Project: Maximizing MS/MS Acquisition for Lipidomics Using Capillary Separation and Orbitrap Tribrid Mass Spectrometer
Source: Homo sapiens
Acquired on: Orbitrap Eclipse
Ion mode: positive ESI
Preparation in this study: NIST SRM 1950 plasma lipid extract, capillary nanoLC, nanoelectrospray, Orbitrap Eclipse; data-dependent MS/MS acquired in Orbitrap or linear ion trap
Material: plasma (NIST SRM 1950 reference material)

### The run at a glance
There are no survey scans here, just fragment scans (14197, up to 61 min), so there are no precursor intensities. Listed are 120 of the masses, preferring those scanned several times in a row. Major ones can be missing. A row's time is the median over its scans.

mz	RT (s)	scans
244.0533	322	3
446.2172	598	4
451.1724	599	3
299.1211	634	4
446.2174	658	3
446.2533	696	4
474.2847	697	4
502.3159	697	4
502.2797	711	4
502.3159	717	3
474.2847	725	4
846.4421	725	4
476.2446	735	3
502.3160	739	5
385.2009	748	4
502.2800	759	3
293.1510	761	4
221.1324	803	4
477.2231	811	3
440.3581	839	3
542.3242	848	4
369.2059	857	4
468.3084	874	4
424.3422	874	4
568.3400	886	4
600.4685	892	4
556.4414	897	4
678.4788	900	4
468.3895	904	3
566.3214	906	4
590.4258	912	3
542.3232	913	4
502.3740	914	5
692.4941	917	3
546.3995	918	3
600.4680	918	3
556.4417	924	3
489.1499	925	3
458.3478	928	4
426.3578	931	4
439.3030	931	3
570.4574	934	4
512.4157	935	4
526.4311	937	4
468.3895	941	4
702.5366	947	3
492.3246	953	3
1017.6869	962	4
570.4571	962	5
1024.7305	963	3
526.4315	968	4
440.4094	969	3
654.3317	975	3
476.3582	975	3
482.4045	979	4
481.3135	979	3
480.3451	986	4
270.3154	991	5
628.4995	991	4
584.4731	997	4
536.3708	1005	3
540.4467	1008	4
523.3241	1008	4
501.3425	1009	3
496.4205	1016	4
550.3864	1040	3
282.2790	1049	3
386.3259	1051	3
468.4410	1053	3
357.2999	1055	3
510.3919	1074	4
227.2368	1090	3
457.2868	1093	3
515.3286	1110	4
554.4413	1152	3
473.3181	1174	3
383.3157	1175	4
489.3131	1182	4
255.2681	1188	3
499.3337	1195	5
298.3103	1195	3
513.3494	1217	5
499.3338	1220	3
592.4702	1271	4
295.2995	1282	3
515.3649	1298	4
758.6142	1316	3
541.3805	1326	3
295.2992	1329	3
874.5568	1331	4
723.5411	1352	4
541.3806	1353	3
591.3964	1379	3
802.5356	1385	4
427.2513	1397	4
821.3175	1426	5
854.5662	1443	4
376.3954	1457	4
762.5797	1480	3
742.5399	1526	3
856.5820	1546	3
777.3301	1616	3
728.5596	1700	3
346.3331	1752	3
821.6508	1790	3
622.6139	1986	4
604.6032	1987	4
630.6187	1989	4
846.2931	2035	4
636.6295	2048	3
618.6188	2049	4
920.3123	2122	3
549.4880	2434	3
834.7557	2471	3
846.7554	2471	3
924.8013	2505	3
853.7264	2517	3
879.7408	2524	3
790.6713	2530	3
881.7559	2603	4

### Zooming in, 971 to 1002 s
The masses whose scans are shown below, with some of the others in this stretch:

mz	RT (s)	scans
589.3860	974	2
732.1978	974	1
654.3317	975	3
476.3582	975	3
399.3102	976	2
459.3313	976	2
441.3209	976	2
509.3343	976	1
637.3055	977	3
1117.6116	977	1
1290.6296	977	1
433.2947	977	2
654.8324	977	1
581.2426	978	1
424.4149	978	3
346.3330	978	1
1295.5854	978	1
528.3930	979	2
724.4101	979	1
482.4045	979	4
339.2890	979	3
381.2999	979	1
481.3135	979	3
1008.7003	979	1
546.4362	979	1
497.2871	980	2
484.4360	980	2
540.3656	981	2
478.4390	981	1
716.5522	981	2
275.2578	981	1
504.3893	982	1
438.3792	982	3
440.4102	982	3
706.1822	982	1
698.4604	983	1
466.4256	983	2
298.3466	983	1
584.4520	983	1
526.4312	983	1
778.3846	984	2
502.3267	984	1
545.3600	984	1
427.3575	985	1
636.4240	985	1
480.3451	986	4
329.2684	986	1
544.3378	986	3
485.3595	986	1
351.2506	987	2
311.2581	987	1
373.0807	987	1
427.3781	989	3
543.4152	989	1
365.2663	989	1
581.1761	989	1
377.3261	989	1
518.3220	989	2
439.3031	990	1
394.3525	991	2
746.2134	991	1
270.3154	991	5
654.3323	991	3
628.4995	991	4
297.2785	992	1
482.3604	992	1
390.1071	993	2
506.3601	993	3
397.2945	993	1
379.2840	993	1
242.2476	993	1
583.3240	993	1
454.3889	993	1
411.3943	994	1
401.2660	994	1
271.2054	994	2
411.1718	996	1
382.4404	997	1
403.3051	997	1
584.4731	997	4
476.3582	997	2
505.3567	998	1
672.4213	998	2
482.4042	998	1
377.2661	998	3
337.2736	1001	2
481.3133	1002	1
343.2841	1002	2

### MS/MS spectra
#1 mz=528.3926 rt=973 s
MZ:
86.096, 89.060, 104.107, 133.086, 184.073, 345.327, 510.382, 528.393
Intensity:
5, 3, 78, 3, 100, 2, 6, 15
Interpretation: Ranked ion formulas (unconfirmed): C28H55N3O4P+ 0.12. Low-mass fragments fit 104.107 C5H14NO+, 86.096 C5H12N+.

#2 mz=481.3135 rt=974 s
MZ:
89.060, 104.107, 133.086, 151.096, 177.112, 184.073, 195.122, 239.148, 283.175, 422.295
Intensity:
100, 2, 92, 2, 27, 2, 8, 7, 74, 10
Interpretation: Tentative composition C23H47NO7P+. The selected precursor is its M+1 isotope peak.

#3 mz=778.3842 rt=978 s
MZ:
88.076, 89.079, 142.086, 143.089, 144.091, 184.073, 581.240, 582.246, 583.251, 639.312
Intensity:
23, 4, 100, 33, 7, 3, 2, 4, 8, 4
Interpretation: Low-mass fragments fit 142.086 C7H12NO2+, 88.076 C4H10NO+.

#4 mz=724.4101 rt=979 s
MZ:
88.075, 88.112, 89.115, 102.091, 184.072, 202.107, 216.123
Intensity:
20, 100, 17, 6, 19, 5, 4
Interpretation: Ranked ion formulas (unconfirmed): C34H62NO15+ 0.28. Low-mass fragments fit 102.091 C5H12NO+, 88.112 C5H14N+, 88.075 C4H10NO+.

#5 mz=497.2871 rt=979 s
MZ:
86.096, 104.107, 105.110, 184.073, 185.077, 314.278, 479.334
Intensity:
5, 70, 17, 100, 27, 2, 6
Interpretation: Low-mass fragments fit 104.107 C5H14NO+, 86.096 C5H12N+.

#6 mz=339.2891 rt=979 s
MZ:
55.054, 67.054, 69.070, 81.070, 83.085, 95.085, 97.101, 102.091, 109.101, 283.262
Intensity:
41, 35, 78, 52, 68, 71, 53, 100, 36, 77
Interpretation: Low-mass fragments fit 109.101 C8H13+, 102.091 C5H12NO+, 97.101 C7H13+, 95.085 C7H11+, 83.085 C6H11+, 81.070 C6H9+, 69.070 C5H9+, 67.054 C5H7+, 55.054 C4H7+.

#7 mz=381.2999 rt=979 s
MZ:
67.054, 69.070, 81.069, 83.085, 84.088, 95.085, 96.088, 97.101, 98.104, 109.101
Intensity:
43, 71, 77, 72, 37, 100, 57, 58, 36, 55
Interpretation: Tentative composition C23H41O4+.
Peak assignments: 67.054: C5H7+; 69.070: C5H9+; 81.069: C6H9+; 83.085: C6H11+; 95.085: C7H11+; 97.101: C7H13+; 109.101: C8H13+

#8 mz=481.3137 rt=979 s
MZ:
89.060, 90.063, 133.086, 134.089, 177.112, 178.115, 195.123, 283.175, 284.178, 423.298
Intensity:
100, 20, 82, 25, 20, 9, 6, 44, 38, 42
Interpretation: Tentative composition C23H47NO7P+. The selected precursor is its M+1 isotope peak.

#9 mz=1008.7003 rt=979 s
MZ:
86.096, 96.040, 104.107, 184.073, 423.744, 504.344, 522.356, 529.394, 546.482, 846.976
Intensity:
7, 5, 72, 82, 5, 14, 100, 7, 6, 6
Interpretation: Ion formula C48H104N3O14P2+; adduct and structure open. Likely class: Glycerophospholipids. This ion alone may not settle the call.
Peak assignments: 86.096: C5H12N+; 104.107: C5H14NO+; 184.073: C5H15NO4P+

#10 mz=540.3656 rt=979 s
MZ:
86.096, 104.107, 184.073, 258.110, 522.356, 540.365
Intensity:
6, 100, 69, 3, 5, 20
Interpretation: Likely formula C26H54NO8P ([M+H]+, ion C26H55NO8P+). Likely class: Glycerophospholipids.
Peak assignments: 86.096: C5H12N+; 104.107: C5H14NO+; 184.073: C5H15NO4P+; 522.356: C26H53NO7P+ (H2O lost); 540.365: C26H55NO8P+ precursor

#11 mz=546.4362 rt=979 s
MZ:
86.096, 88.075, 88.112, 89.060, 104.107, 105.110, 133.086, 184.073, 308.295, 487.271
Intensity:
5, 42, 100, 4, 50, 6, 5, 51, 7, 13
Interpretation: Low-mass fragments fit 133.086 C6H13O3+, 104.107 C5H14NO+, 88.112 C5H14N+, 88.075 C4H10NO+, 86.096 C5H12N+.

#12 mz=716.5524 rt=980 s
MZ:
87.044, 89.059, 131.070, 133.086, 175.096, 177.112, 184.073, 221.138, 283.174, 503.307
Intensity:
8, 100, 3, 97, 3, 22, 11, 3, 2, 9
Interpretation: Likely formula C36H74O12 ([M+NH4]+, ion C36H78NO12+). Likely class: Organooxygen compounds.
Structure candidates for C36H74O12 [M+NH4]+, most likely first: CCCCCCCCCCCCCCOCCOCCOCCOCCOCCOCCOCCOCCOCCOCCOCCO 0.46; other 0.54
Peak assignments: 87.044: C4H7O2+; 89.059: C4H9O2+; 133.086: C6H13O3+; 177.112: C8H17O4+; 503.307: C22H47O12+

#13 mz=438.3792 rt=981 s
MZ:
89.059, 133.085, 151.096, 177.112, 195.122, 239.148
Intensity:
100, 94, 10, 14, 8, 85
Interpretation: Likely formula C23H48O6 ([M+NH4]+, ion C23H52NO6+). Likely class: Organooxygen compounds.
Structure candidates for C23H48O6 [M+NH4]+, most likely first: 2-[2-[2-[2-(2-tridecoxyethoxy)ethoxy]ethoxy]ethoxy]ethanol, CCCCCCCCCCCCCOCCOCCOCCOCCOCCO 0.20; CCCCCCCCCCCC(C)OCCOCCOCCOCCOCCO (in silico) 0.11; other 0.69
Peak assignments: 151.096: C6H15O4+; 195.122: C8H19O5+; 239.148: C10H23O6+

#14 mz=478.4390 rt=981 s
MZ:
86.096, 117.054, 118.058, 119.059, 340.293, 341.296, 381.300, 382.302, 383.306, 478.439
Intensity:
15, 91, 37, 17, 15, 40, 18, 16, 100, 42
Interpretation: Low-mass fragments fit 117.054 C5H9O3+, 86.096 C5H12N+.

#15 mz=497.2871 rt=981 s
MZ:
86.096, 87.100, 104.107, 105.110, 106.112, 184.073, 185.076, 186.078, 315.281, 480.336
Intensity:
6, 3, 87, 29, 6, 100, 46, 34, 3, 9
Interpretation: Low-mass fragments fit 104.107 C5H14NO+, 86.096 C5H12N+.

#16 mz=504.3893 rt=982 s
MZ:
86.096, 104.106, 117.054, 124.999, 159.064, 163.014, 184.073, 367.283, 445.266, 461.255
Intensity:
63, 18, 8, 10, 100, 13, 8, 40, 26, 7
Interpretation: Ranked ion formulas (unconfirmed): C27H54NO7+ 0.43. Low-mass fragments fit 117.054 C5H9O3+, 104.106 C5H14NO+, 86.096 C5H12N+.

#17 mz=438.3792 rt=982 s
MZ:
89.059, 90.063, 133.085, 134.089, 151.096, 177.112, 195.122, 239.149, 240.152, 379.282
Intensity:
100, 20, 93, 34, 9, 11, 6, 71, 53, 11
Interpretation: Likely formula C23H48O6 ([M+NH4]+, ion C23H52NO6+). Likely class: Organooxygen compounds.
Structure candidates for C23H48O6 [M+NH4]+, most likely first: 2-[2-[2-[2-(2-tridecoxyethoxy)ethoxy]ethoxy]ethoxy]ethanol, CCCCCCCCCCCCCOCCOCCOCCOCCOCCO 0.13; CCCCCCCCCCCC(C)OCCOCCOCCOCCOCCO (in silico) 0.08; CCCCCCCC(CCCCC)OCCOCCOCCOCCOCCO 0.03; other 0.76
Peak assignments: 151.096: C6H15O4+; 195.122: C8H19O5+; 239.149: C10H23O6+

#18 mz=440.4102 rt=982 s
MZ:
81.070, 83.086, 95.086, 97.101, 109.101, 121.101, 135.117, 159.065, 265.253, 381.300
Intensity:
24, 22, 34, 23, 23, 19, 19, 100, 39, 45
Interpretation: Ion formula C27H54NO3+; adduct and structure open. This scan alone may not settle the call.
Peak assignments: 81.070: C6H9+; 83.086: C6H11+; 95.086: C7H11+; 97.101: C7H13+; 109.101: C8H13+; 121.101: C9H13+; 135.117: C10H15+; 265.253: C18H33O+

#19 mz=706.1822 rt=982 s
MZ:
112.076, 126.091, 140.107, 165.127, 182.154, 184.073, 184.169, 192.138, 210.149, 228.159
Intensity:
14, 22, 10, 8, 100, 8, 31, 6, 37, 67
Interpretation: Ranked ion formulas (unconfirmed): C34H39BrF2NO8+ 0.50. Low-mass fragments fit 165.127 C11H17O+, 140.107 C8H14NO+, 126.091 C7H12NO+, 112.076 C6H10NO+.

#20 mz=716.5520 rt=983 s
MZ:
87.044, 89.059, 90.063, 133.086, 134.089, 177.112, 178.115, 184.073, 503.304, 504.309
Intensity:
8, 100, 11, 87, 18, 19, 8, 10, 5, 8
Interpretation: Likely formula C36H74O12 ([M+NH4]+, ion C36H78NO12+). Likely class: Organooxygen compounds.
Structure candidates for C36H74O12 [M+NH4]+, most likely first: CCCCCCCCCCCCCCOCCOCCOCCOCCOCCOCCOCCOCCOCCOCCOCCO 0.46; other 0.54
Peak assignments: 87.044: C4H7O2+; 89.059: C4H9O2+; 133.086: C6H13O3+; 177.112: C8H17O4+; 503.304: C22H47O12+

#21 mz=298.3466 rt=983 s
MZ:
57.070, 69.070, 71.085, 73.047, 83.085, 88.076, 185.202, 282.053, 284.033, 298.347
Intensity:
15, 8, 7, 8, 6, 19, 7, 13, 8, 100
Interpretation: Tentative composition C20H44N+.

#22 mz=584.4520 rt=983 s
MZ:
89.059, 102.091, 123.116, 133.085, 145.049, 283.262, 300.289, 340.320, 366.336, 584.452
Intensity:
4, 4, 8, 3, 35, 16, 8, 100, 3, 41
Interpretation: Likely formula C33H61NO7 ([M+H]+, ion C33H62NO7+). Likely class: Fatty Acyls.
Structure candidates for C33H61NO7 [M+H]+, most likely first: CCCCCCCCCCCCCCCC(=O)OCCN1C(C)(C)CC(OC(=O)CCC(=O)OCCO)CC1(C)C (in silico) 0.19; other 0.81
Peak assignments: 123.116: C9H15+; 145.049: C6H9O4+; 283.262: C18H35O2+; 300.289: C18H38NO2+; 340.320: C21H42NO2+; 584.452: C33H62NO7+ precursor

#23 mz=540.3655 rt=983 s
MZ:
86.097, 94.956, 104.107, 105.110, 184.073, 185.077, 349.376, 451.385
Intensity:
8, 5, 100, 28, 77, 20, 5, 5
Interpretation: Likely formula C26H54NO8P ([M+H]+, ion C26H55NO8P+). Likely class: Glycerophospholipids.
Peak assignments: 86.097: C5H12N+; 104.107: C5H14NO+; 184.073: C5H15NO4P+

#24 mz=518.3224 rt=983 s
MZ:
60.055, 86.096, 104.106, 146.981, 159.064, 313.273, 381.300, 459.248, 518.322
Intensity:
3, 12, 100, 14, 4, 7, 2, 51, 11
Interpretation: [M+Na]+ of LPC 16:0, C24H50NO7P; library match, given at the level the spectrum supports. Branching and the place of the chain on the backbone are not determined. Class: lysophosphatidylcholine.
Peak assignments: 86.096: C5H12N+; 104.106: C5H14NO+; 146.981: C2H5NaO4P+; 313.273: C19H37O3+; 459.248: C21H41NaO7P+ (C3H9N lost); 518.322: C24H50NNaO7P+ precursor

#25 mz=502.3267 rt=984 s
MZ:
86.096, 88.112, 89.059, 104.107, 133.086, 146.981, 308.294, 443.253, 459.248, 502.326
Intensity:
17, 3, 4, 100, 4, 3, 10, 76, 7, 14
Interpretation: Likely formula C24H50NO6P ([M+Na]+, ion C24H50NNaO6P+). Likely class: Glycerophospholipids.
Peak assignments: 86.096: C5H12N+; 104.107: C5H14NO+; 308.294: C20H38NO+; 443.253: C21H41NaO6P+ (C3H9N lost); 502.326: C24H50NNaO6P+ precursor

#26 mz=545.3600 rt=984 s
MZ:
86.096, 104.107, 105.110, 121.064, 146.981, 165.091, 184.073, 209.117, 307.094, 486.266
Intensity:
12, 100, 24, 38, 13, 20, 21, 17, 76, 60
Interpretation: Low-mass fragments fit 121.064 C8H9O+, 104.107 C5H14NO+, 86.096 C5H12N+.

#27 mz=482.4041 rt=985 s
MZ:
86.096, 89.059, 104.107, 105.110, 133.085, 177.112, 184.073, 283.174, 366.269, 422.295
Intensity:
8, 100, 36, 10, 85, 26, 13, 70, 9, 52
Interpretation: Tentative composition C25H56NO7+.
Peak assignments: 283.174: C12H27O7+

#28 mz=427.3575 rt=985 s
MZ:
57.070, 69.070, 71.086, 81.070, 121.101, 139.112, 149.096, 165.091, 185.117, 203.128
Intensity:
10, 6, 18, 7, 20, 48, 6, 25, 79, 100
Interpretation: Low-mass fragments fit 165.091 C10H13O2+, 149.096 C10H13O+, 139.112 C9H15O+, 121.101 C9H13+, 81.070 C6H9+, 71.086 C5H11+, 69.070 C5H9+, 57.070 C4H9+.

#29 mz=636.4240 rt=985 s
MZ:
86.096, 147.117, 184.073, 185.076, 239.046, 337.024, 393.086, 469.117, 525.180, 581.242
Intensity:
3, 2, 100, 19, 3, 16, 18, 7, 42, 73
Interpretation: Tentative composition C32H63NO9P+. The call may need more than this one scan. Much of the strong signal is not assigned to this ion.

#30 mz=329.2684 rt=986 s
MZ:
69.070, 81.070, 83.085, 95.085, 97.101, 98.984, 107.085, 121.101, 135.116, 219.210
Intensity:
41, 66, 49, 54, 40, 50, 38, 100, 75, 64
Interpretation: [M+H]+ of MG 16:1, C19H36O4.
Peak assignments: 69.070: C5H9+; 81.070: C6H9+; 83.085: C6H11+; 95.085: C7H11+; 97.101: C7H13+; 107.085: C8H11+; 121.101: C9H13+; 135.116: C10H15+; 219.210: C16H27+

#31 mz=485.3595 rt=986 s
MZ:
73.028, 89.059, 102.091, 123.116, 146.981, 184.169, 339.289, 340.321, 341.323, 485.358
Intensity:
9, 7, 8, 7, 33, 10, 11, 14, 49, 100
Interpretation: Low-mass fragments fit 123.116 C9H15+, 102.091 C5H12NO+, 89.059 C4H9O2+, 73.028 C3H5O2+.

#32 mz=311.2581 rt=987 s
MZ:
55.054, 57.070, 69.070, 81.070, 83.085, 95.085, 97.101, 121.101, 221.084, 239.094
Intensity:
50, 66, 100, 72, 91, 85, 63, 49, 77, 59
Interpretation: Appears at about the same time as scan 30, and the two masses fit one molecule, C19H36O4, as [M+H]+ there and [M+H-H2O]+ here. That would make the ion C19H35O3+.
Peak assignments: 55.054: C4H7+; 57.070: C4H9+; 69.070: C5H9+; 81.070: C6H9+; 83.085: C6H11+; 95.085: C7H11+; 97.101: C7H13+; 121.101: C9H13+

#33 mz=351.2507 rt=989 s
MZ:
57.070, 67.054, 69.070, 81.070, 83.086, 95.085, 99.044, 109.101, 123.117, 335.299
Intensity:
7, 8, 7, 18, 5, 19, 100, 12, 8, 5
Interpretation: Comes out with scan 30, and the two masses fit one molecule, C19H36O4, as [M+H]+ there and [M+Na]+ here. [M+Na]+ of MG 16:1, C19H36O4. This ion alone may not settle the call.
Peak assignments: 57.070: C4H9+; 67.054: C5H7+; 69.070: C5H9+; 81.070: C6H9+; 83.086: C6H11+; 95.085: C7H11+; 99.044: C5H7O2+; 109.101: C8H13+; 123.117: C9H15+

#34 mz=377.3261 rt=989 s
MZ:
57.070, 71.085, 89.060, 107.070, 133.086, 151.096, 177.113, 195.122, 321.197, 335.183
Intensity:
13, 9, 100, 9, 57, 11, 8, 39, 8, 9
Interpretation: Tentatively 2-[2-[2-(2-tridecoxyethoxy)ethoxy]ethoxy]ethanol, CCCCCCCCCCCCCOCCOCCOCCOCCO or a related isomer (C21H44O5, [M+H]+). Likely class: Organooxygen compounds.
Peak assignments: 57.070: C4H9+; 71.085: C5H11+; 107.070: C4H11O3+; 151.096: C6H15O4+; 195.122: C8H19O5+

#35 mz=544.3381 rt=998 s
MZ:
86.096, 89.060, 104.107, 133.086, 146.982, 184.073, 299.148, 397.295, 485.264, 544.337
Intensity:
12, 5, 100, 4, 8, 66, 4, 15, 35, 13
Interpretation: Probably LPC 20:4, C28H50NO7P, as [M+H]+.
Peak assignments: 86.096: C5H12N+; 104.107: C5H14NO+; 184.073: C5H15NO4P+; 485.264: C25H42O7P+ (C3H9N lost); 544.337: C28H51NO7P+ precursor

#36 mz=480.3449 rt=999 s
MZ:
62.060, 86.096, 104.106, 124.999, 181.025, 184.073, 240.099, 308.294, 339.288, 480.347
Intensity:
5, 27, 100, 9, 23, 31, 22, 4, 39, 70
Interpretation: This mass peaks at the same time as that of scan 25, and together they fit one molecule, C24H50NO6P, as [M+Na]+ there and [M+H]+ here. Tentative: LPC O-16:1 (C24H50NO6P, [M+H]+). Double-bond position and branching are not determined. Belongs to ether lysophosphatidylcholine.
Peak assignments: 86.096: C5H12N+; 104.106: C5H14NO+; 124.999: C2H6O4P+; 181.025: C5H10O5P+; 184.073: C5H15NO4P+; 240.099: C8H19NO5P+; 480.347: C24H51NO6P+ precursor

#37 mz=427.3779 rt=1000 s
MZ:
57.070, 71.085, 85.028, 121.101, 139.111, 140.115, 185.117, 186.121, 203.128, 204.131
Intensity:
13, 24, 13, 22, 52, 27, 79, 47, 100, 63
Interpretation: Likely formula C26H50O4 ([M+H]+, ion C26H51O4+). Likely class: Fatty Acyls.
Structure candidates for C26H50O4 [M+H]+, most likely first: bis (2ethylhexyl) sebacate, CCCCC(CC)COC(=O)CCCCCCCCC(=O)OCC(CC)CCCC 0.10; Dioctyl sebacate, CCCCCCCCOC(=O)CCCCCCCCC(=O)OCCCCCCCC 0.10; bis(6-methylheptyl) decanedioate, CC(C)CCCCCOC(=O)CCCCCCCCC(=O)OCCCCCC(C)C 0.03; other 0.77
Peak assignments: 57.070: C4H9+; 71.085: C5H11+; 85.028: C4H5O2+; 121.101: C9H13+; 139.111: C9H15O+; 185.117: C10H17O3+; 203.128: C10H19O4+

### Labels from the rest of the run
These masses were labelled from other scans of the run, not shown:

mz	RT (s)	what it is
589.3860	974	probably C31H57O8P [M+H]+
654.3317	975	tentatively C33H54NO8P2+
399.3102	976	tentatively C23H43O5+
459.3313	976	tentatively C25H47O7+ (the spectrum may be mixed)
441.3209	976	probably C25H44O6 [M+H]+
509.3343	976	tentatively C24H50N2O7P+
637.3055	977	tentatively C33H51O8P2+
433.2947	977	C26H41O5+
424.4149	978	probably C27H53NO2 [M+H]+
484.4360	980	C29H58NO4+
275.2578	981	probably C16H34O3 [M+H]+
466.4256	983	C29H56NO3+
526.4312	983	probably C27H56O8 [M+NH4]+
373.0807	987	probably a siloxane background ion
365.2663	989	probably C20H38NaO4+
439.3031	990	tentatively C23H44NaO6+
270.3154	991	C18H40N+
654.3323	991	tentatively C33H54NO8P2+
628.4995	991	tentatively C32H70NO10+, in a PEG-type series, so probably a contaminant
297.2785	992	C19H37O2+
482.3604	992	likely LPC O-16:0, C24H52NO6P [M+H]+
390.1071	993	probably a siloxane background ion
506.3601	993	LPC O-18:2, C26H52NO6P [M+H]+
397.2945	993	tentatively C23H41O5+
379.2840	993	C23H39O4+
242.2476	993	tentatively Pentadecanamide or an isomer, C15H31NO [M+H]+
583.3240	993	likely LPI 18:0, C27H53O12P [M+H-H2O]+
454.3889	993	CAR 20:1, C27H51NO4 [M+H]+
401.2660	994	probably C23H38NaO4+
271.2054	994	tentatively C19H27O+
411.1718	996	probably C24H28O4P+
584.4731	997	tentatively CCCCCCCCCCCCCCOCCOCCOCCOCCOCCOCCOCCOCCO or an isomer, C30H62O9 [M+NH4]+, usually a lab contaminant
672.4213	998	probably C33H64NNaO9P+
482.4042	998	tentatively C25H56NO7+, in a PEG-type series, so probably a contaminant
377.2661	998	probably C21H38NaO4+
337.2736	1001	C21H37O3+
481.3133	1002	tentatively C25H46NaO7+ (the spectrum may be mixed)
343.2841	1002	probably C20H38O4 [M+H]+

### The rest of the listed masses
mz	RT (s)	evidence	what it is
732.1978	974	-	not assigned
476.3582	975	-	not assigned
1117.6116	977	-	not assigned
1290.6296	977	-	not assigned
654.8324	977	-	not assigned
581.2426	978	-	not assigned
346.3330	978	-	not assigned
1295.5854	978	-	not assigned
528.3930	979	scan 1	not assigned
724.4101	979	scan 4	not assigned
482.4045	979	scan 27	tentatively C25H56NO7+, in a PEG-type series, so probably a contaminant
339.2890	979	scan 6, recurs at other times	not assigned (perhaps background, or a peak's tail)
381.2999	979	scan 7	tentatively C23H41O4+
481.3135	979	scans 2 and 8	perhaps an isotope peak of C23H47NO7P+
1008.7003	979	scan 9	probably C48H104N3O14P2+
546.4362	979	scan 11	not assigned
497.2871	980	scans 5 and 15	not assigned
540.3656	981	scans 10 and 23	probably C26H54NO8P [M+H]+
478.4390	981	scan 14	not assigned
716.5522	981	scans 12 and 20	probably C36H74O12 [M+NH4]+
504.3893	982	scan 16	not assigned
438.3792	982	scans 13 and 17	probably C23H48O6 [M+NH4]+, in a PEG-type series, so probably a contaminant
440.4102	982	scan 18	probably C27H54NO3+
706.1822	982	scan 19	not assigned
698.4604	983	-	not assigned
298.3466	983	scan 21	tentatively C20H44N+
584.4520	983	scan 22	probably C33H61NO7 [M+H]+
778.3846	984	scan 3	not assigned
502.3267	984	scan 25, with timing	probably [M+Na]+ of the molecule that gives 480.3451 (tentatively LPC O-16:1 or an isomer)
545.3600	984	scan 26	not assigned
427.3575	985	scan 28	not assigned
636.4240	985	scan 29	tentatively C32H63NO9P+ (the spectrum may be mixed)
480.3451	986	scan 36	tentatively LPC O-16:1 or an isomer, C24H50NO6P [M+H]+
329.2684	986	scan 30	MG 16:1, C19H36O4 [M+H]+
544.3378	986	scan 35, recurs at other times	likely LPC 20:4, C28H50NO7P [M+H]+ (perhaps background, or a peak's tail)
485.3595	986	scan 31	not assigned
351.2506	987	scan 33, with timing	probably [M+Na]+ of the molecule that gives 329.2684 (MG 16:1)
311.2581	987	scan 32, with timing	probably [M+H-H2O]+ of the molecule that gives 329.2684 (MG 16:1)
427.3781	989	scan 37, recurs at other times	probably C26H50O4 [M+H]+ (perhaps background, or a peak's tail)
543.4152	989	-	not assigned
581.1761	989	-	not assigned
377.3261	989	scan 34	tentatively 2-[2-[2-(2-tridecoxyethoxy)ethoxy]ethoxy]ethanol or an isomer, C21H44O5 [M+H]+, usually a lab contaminant
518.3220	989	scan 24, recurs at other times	putatively LPC 16:0, C24H50NO7P [M+Na]+ (perhaps background, or a peak's tail)
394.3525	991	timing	probably [M+NH4]+ of the molecule that gives 377.3261 (C21H44O5), usually a lab contaminant
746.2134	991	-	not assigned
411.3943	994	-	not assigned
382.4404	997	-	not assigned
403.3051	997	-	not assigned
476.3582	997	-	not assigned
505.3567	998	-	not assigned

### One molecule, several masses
- At 986 s, 2 masses probably come from one molecule, tentatively LPC O-16:1 or an isomer (C24H50NO6P): 480.3451 [M+H]+ and 502.3267 [M+Na]+.
- At 986 s, 3 masses probably come from one molecule, MG 16:1 (C19H36O4): 329.2684 [M+H]+, 351.2506 [M+Na]+ and 311.2581 [M+H-H2O]+.
- At 989 s, 2 masses probably come from one molecule, tentatively 2-[2-[2-(2-tridecoxyethoxy)ethoxy]ethoxy]ethanol or an isomer (C21H44O5), usually a lab contaminant: 377.3261 [M+H]+ and 394.3525 [M+NH4]+.